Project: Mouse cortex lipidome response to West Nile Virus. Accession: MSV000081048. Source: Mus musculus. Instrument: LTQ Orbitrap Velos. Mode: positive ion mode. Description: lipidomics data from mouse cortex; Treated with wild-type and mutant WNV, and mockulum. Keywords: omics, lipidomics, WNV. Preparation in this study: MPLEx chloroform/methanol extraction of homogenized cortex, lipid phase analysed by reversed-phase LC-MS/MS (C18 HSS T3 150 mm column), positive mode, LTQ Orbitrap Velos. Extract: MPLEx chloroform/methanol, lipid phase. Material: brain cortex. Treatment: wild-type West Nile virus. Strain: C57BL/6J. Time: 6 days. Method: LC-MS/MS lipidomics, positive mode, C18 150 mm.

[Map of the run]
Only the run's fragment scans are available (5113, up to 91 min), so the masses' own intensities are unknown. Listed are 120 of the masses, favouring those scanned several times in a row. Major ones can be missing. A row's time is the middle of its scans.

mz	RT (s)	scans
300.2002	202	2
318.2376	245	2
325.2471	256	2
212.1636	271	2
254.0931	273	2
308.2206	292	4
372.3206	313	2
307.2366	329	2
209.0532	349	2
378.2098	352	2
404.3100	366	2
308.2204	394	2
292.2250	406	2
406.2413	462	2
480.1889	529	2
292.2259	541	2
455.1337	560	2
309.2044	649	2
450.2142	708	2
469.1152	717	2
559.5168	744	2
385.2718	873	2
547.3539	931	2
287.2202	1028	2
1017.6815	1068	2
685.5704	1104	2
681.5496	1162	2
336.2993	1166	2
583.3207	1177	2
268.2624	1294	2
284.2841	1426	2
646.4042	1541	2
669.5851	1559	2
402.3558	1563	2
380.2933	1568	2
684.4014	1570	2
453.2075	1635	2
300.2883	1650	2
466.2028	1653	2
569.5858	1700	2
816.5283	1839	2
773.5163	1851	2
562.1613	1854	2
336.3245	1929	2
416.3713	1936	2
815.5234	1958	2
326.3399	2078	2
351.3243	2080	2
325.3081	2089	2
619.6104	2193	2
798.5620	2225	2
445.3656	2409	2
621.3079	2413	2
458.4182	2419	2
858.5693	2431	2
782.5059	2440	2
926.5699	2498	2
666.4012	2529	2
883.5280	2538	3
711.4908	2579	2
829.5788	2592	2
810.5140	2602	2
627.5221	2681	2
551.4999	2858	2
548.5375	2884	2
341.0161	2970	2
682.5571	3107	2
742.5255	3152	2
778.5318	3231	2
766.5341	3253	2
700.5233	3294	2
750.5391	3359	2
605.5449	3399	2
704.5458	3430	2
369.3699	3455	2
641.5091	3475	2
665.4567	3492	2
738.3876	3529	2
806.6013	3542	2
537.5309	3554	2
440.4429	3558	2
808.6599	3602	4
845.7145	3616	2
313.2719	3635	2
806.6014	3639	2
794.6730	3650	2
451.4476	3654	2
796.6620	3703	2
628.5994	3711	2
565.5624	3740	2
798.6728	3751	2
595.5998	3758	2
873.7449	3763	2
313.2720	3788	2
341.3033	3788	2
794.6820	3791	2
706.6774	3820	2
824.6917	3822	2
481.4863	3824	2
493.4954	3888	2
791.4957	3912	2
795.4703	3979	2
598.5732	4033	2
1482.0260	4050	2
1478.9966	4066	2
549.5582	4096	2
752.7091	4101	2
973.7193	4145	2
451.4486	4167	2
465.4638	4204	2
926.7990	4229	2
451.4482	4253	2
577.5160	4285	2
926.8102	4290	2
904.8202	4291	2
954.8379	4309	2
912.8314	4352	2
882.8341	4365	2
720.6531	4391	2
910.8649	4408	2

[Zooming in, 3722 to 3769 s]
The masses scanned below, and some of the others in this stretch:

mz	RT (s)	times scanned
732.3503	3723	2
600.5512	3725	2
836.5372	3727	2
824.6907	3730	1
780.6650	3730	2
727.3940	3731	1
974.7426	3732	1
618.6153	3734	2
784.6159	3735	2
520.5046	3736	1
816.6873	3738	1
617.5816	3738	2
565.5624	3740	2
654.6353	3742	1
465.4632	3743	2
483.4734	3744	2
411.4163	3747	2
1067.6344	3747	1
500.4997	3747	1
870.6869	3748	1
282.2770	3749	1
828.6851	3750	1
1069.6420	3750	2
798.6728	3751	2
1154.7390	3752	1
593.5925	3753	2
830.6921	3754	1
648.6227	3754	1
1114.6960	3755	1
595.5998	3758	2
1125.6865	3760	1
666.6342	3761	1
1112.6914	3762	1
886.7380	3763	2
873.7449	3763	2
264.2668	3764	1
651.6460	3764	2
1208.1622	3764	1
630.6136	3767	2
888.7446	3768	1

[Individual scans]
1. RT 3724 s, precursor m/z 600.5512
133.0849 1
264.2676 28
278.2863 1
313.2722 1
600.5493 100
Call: Tentative formulas, best first: C36H74NO5+, score 0.55.

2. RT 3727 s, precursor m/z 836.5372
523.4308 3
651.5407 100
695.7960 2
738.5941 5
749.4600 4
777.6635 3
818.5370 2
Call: Ion formula probably C46H79NO10P+.

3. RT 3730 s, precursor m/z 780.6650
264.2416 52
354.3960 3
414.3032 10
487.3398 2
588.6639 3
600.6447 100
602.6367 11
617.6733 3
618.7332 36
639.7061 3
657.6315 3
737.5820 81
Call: The ion is C47H90NO7+. A better scan would help confirm this. Some main peaks are unassigned, so the spectrum may be mixed.

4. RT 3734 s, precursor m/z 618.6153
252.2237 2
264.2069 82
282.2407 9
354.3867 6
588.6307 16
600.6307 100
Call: The ion is C41H80NO2+. A better scan would help confirm this. Some main peaks are unassigned, so the spectrum may be mixed.

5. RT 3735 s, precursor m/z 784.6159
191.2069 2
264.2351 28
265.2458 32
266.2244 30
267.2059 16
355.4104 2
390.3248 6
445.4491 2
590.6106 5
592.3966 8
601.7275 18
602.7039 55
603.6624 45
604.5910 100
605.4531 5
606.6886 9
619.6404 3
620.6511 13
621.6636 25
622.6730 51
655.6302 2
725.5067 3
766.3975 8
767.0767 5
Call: Tentatively the lipid PE 40:1 (C45H88NO8P, [M+H-H2O]+).

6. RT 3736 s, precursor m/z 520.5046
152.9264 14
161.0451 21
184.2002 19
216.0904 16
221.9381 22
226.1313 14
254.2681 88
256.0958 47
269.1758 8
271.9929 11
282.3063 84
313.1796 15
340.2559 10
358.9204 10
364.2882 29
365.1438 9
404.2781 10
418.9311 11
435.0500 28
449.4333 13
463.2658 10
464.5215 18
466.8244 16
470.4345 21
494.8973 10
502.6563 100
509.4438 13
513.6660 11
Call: Ion formula probably C34H66NO2+. A better scan would help confirm this. Some main peaks are unassigned, so the spectrum may be mixed.

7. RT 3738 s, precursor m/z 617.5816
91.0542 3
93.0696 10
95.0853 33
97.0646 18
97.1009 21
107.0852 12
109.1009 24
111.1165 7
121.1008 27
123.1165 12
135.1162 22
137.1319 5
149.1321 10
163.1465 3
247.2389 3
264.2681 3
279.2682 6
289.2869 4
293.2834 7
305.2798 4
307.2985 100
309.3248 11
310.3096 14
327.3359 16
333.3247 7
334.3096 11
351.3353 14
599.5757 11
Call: Small ions: 149.1321 C11H17+, 137.1319 C10H17+, 135.1162 C10H15+, 123.1165 C9H15+, 121.1008 C9H13+, 111.1165 C8H15+, 109.1009 C8H13+, 107.0852 C8H11+, 97.1009 C7H13+, 97.0646 C6H9O+, 95.0853 C7H11+, 93.0696 C7H9+. Tentative formulas, best first: C41H77O3+, score 0.15.

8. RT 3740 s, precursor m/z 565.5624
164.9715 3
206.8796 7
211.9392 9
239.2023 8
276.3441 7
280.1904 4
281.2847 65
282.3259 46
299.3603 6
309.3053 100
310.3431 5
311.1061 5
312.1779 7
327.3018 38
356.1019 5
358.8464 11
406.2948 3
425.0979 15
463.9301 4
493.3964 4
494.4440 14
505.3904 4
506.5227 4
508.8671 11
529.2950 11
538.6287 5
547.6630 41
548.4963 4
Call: The ion is C36H73N2O2+. A better scan would help confirm this.

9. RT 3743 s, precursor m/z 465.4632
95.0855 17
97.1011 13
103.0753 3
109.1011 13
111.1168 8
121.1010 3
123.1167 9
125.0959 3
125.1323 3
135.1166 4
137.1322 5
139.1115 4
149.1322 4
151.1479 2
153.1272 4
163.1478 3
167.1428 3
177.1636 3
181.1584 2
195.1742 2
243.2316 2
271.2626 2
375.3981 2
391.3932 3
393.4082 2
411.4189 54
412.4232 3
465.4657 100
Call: Ion formula probably C31H61O2+. Another ion of the same compound would help confirm this.
Peak formulas, by exact mass: m/z 465.4657 precursor; m/z 411.4189 C27H55O2+ loss of C4H6; m/z 393.4082 C27H53O+ loss of C4H8O; m/z 391.3932 C27H51O+ loss of C4H10O; m/z 195.1742 C13H23O+; m/z 181.1584 C12H21O+; m/z 177.1636 C13H21+; m/z 167.1428 C11H19O+; m/z 163.1478 C12H19+; m/z 153.1272 C10H17O+; m/z 149.1322 C11H17+; m/z 139.1115 C9H15O+; m/z 137.1322 C10H17+; m/z 135.1166 C10H15+; m/z 125.1323 C9H17+; m/z 125.0959 C8H13O+; m/z 123.1167 C9H15+; m/z 121.1010 C9H13+; m/z 111.1168 C8H15+; m/z 109.1011 C8H13+; m/z 103.0753 C5H11O2+; m/z 97.1011 C7H13+; m/z 95.0855 C7H11+

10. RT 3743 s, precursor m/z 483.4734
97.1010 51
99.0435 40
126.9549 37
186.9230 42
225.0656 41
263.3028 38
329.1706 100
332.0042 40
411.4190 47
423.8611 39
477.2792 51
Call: Ion formula probably C31H63O3+. A better scan would help confirm this.

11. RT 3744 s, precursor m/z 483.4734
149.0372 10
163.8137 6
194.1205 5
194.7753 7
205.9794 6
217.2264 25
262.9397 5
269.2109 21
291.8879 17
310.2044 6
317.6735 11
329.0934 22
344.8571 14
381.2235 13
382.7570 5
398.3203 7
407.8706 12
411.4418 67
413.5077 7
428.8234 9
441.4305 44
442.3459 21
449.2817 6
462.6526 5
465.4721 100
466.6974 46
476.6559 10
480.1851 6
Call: Ion formula probably C31H63O3+. A better scan would help confirm this.

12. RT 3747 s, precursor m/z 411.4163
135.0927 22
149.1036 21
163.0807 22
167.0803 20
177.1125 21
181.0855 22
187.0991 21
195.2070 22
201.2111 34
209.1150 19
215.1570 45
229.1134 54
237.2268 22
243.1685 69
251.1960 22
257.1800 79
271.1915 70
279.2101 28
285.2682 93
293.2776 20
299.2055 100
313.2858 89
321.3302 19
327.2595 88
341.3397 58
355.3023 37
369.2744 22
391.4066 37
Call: Ion formula probably C27H55O2+. A better scan would help confirm this. Some main peaks are unassigned, so the spectrum may be mixed.

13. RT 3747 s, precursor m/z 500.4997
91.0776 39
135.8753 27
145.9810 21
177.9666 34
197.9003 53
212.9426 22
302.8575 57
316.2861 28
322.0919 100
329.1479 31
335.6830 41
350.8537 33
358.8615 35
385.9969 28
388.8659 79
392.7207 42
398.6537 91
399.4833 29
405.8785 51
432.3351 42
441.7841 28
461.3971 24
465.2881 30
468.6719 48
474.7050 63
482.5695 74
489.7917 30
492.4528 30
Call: Likely inorganic or metal-containing ion.

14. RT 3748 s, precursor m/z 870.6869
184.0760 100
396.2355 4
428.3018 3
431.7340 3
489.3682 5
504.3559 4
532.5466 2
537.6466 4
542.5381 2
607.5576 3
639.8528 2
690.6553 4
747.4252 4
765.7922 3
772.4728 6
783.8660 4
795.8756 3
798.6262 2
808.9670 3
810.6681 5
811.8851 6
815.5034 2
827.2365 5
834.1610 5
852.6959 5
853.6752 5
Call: Tentatively the lipid PC 42:2 (C50H96NO8P, [M+H]+).
Peak formulas, by exact mass: m/z 810.6681 C48H93NO6P+ loss of C2H4O2; m/z 489.3682 C27H54O5P+; m/z 184.0760 C12H10NO+

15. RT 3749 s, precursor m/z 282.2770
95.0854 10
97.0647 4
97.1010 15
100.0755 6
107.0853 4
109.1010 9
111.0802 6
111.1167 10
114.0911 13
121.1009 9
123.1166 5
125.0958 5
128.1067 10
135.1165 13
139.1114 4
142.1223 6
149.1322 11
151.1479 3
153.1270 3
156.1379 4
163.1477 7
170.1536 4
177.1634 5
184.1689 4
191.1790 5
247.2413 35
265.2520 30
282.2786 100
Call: Tentatively the lipid FA 18:1 amide (C18H35NO, [M+H]+).
Peak formulas, by exact mass: m/z 282.2786 precursor; m/z 265.2520 C18H33O+ loss of NH3; m/z 247.2413 C18H31+ loss of H2O + NH3; m/z 184.1689 C11H22NO+ loss of C7H14; m/z 170.1536 C10H20NO+ loss of C8H16; m/z 156.1379 C9H18NO+ loss of C9H18; m/z 153.1270 C10H17O+ loss of C8H19N; m/z 151.1479 C11H19+ loss of C7H17NO; m/z 149.1322 C11H17+; m/z 142.1223 C8H16NO+ loss of C10H20; m/z 139.1114 C9H15O+ loss of C9H21N; m/z 135.1165 C10H15+; m/z 128.1067 C7H14NO+ loss of C11H22; m/z 125.0958 C8H13O+ loss of C10H23N; m/z 123.1166 C9H15+ loss of C9H21NO; m/z 121.1009 C9H13+; m/z 114.0911 C6H12NO+ loss of C12H24; m/z 111.1167 C8H15+ loss of C10H21NO; m/z 111.0802 C7H11O+ loss of C11H25N; m/z 109.1010 C8H13+ loss of C10H23NO; m/z 107.0853 C8H11+; m/z 100.0755 C5H10NO+ loss of C13H26; m/z 97.1010 C7H13+ loss of C11H23NO; m/z 97.0647 C6H9O+ loss of C12H27N; m/z 95.0854 C7H11+ loss of C11H25NO

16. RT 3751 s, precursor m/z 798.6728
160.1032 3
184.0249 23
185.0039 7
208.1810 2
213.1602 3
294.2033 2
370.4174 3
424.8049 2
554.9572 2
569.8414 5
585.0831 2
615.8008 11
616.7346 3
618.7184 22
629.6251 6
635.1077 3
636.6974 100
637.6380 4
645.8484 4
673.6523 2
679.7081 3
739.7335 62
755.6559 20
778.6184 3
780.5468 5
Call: Ion formula probably C47H92NO8+. A better scan would help confirm this.

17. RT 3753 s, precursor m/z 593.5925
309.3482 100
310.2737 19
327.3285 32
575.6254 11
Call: Ion formula probably C38H77N2O2+. A better scan would help confirm this. Some main peaks are unassigned, so the spectrum may be mixed.

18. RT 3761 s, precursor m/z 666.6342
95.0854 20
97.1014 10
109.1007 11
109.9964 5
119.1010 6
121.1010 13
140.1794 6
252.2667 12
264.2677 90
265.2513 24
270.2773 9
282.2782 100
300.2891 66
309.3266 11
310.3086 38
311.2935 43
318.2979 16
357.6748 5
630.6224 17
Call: Tentative: Cer 42:1;O3 (C42H83NO4, [M+H]+). (ceramide).
Peak formulas, by exact mass: m/z 311.2935 C20H39O2+; m/z 300.2891 C18H38NO2+; m/z 282.2782 C18H36NO+; m/z 270.2773 C17H36NO+; m/z 265.2513 C18H33O+; m/z 264.2677 C18H34N+; m/z 121.1010 C9H13+; m/z 109.1007 C8H13+

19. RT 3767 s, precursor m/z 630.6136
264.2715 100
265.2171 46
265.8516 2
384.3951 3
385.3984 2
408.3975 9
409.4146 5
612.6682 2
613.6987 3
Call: Ion formula probably C42H80NO2+.

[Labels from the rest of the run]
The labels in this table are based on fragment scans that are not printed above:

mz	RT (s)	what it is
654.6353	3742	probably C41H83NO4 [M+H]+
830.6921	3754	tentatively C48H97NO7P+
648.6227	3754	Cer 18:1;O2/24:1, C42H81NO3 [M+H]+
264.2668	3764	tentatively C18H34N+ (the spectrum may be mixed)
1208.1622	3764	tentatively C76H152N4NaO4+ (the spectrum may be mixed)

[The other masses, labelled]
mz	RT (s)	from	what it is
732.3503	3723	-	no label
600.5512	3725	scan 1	no label
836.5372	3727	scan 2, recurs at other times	tentatively C46H79NO10P+ (perhaps background, or a peak's tail)
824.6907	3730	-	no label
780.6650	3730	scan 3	probably C47H90NO7+ (the spectrum may be mixed)
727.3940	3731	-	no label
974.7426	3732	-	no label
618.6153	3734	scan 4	probably C41H80NO2+ (the spectrum may be mixed)
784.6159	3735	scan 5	tentatively PE 40:1, C45H88NO8P [M+H-H2O]+
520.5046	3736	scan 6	tentatively C34H66NO2+ (the spectrum may be mixed)
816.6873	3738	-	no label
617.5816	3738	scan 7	no label
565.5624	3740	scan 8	probably C36H73N2O2+
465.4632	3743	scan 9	tentatively C31H61O2+
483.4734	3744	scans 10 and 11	tentatively C31H63O3+
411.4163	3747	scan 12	tentatively C27H55O2+ (the spectrum may be mixed)
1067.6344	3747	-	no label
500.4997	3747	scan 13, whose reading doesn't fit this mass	no label
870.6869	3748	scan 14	tentatively PC 42:2, C50H96NO8P [M+H]+
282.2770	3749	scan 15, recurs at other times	tentatively FA 18:1 amide, C18H35NO [M+H]+, usually a lab contaminant (perhaps background, or a peak's tail)
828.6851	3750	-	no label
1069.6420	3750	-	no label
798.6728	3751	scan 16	tentatively C47H92NO8+
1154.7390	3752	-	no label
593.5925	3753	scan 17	tentatively C38H77N2O2+ (the spectrum may be mixed)
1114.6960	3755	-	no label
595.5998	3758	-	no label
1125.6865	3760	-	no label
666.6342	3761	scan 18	tentatively Cer 42:1;O3 or an isomer, C42H83NO4 [M+H]+
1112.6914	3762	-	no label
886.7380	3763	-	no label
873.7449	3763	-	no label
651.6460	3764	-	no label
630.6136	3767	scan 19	tentatively C42H80NO2+
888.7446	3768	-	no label